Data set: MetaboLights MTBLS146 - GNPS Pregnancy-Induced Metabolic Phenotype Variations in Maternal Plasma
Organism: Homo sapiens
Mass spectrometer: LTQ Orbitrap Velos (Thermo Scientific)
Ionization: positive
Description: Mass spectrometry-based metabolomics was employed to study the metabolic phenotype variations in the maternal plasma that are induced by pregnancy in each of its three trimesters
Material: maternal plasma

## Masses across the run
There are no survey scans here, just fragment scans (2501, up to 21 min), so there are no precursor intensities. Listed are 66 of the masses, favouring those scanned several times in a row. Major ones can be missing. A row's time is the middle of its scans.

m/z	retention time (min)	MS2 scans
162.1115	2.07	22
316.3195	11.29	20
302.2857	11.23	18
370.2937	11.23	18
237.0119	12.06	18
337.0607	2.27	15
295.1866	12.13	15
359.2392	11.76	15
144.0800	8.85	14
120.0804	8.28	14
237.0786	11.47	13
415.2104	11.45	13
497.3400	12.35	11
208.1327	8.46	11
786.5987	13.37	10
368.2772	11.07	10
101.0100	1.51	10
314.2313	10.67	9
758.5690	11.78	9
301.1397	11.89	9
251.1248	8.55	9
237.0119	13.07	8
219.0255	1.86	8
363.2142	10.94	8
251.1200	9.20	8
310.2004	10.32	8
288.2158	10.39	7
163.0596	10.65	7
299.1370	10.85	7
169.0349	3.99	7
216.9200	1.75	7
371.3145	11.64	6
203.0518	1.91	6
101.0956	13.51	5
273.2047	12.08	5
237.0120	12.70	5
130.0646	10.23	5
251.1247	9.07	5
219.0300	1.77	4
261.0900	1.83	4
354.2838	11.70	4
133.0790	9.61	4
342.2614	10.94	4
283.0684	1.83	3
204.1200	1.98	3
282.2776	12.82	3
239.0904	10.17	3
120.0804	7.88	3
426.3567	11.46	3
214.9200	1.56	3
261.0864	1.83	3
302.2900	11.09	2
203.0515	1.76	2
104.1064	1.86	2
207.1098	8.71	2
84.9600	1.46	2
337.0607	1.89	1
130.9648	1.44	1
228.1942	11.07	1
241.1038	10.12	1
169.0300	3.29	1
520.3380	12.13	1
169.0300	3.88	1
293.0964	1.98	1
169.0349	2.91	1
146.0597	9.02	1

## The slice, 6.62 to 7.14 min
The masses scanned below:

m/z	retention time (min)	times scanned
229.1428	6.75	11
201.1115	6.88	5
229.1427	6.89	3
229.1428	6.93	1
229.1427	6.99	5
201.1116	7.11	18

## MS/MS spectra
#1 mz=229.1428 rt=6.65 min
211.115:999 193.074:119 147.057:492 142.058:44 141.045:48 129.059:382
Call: Composition C12H21O4+; not identified further. A better scan would help confirm this. Some main peaks are unassigned, so the spectrum may be mixed.

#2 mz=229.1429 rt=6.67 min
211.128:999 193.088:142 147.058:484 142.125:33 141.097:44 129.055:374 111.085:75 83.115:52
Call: Best ion formula, uncertain: C12H21O4+. A better scan would help confirm this. Some main peaks are unassigned, so the spectrum may be mixed.

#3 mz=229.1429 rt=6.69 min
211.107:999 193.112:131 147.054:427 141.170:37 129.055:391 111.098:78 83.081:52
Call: Composition C12H21O4+; not identified further. A better scan would help confirm this. Some main peaks are unassigned, so the spectrum may be mixed.

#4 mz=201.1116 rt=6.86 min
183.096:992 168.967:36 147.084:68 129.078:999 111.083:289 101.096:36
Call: Best ion formula, uncertain: C10H17O4+. A better scan would help confirm this. Some main peaks are unassigned, so the spectrum may be mixed.

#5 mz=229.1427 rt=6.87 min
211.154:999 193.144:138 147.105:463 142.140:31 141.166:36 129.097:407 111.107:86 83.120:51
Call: Best ion formula, uncertain: C12H21O4+. A better scan would help confirm this. Some main peaks are unassigned, so the spectrum may be mixed.

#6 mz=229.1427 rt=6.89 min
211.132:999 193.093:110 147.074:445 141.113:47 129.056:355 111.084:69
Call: Best ion formula, uncertain: C12H21O4+. A better scan would help confirm this. Estimated probability 0.64.
Peak assignments: 211.132 C12H19O3+ (H2O lost) | 129.056 C6H9O3+

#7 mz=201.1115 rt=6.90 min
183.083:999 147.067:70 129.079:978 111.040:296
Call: Best ion formula, uncertain: C10H17O4+. A better scan would help confirm this. Some main peaks are unassigned, so the spectrum may be mixed.

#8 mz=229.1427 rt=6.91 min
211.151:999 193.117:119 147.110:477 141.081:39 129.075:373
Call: Best ion formula, uncertain: C12H21O4+. A better scan would help confirm this. Some main peaks are unassigned, so the spectrum may be mixed.

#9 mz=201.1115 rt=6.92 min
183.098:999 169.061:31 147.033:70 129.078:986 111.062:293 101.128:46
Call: Best ion formula, uncertain: C10H17O4+. A better scan would help confirm this. Some main peaks are unassigned, so the spectrum may be mixed.

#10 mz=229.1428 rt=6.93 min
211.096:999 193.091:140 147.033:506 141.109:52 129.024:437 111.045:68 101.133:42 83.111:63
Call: Best ion formula, uncertain: C12H21O4+. A better scan would help confirm this. Some main peaks are unassigned, so the spectrum may be mixed.

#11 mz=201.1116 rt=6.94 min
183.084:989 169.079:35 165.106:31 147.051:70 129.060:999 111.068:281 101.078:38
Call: Best ion formula, uncertain: C10H17O4+. A better scan would help confirm this. Some main peaks are unassigned, so the spectrum may be mixed.

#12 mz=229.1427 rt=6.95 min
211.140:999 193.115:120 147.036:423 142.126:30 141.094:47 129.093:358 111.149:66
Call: Best ion formula, uncertain: C12H21O4+. A better scan would help confirm this. Some main peaks are unassigned, so the spectrum may be mixed.

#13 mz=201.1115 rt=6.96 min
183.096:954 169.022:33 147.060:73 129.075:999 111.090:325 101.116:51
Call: Best ion formula, uncertain: C10H17O4+. A better scan would help confirm this. Some main peaks are unassigned, so the spectrum may be mixed.

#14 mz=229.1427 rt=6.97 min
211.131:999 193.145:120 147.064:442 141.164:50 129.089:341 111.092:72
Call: Best ion formula, uncertain: C12H21O4+. A better scan would help confirm this.

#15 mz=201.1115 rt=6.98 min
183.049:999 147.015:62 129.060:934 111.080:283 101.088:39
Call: Best ion formula, uncertain: C10H17O4+. A better scan would help confirm this. Some main peaks are unassigned, so the spectrum may be mixed.

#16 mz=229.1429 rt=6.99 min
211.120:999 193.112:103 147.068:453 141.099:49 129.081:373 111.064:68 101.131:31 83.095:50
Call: Best ion formula, uncertain: C12H21O4+. A better scan would help confirm this. Some main peaks are unassigned, so the spectrum may be mixed.

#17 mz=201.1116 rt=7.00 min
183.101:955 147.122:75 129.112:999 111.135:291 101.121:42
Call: Best ion formula, uncertain: C10H17O4+. A better scan would help confirm this.

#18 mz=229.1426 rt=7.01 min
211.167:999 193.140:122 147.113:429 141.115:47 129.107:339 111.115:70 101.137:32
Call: Best ion formula, uncertain: C12H21O4+. A better scan would help confirm this. Some main peaks are unassigned, so the spectrum may be mixed.

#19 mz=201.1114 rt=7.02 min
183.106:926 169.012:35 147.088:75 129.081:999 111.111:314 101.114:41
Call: Best ion formula, uncertain: C10H17O4+. A better scan would help confirm this. Some main peaks are unassigned, so the spectrum may be mixed.

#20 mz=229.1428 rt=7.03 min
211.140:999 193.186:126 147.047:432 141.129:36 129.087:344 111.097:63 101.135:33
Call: Composition C12H21O4+; not identified further. A better scan would help confirm this. Some main peaks are unassigned, so the spectrum may be mixed.

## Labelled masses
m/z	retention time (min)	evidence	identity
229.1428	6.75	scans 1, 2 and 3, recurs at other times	probably C12H21O4+ (the spectrum may be mixed) (perhaps background, or a peak's tail)
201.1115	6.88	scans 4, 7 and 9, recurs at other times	tentatively C10H17O4+ (the spectrum may be mixed) (perhaps background, or a peak's tail)
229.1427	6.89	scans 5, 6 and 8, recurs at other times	tentatively C12H21O4+ (the spectrum may be mixed) (perhaps background, or a peak's tail)
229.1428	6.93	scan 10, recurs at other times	tentatively C12H21O4+ (the spectrum may be mixed) (perhaps background, or a peak's tail)
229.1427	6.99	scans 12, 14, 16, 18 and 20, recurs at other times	tentatively C12H21O4+ (the spectrum may be mixed) (perhaps background, or a peak's tail)
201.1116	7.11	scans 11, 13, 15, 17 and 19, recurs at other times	tentatively C10H17O4+ (the spectrum may be mixed) (perhaps background, or a peak's tail)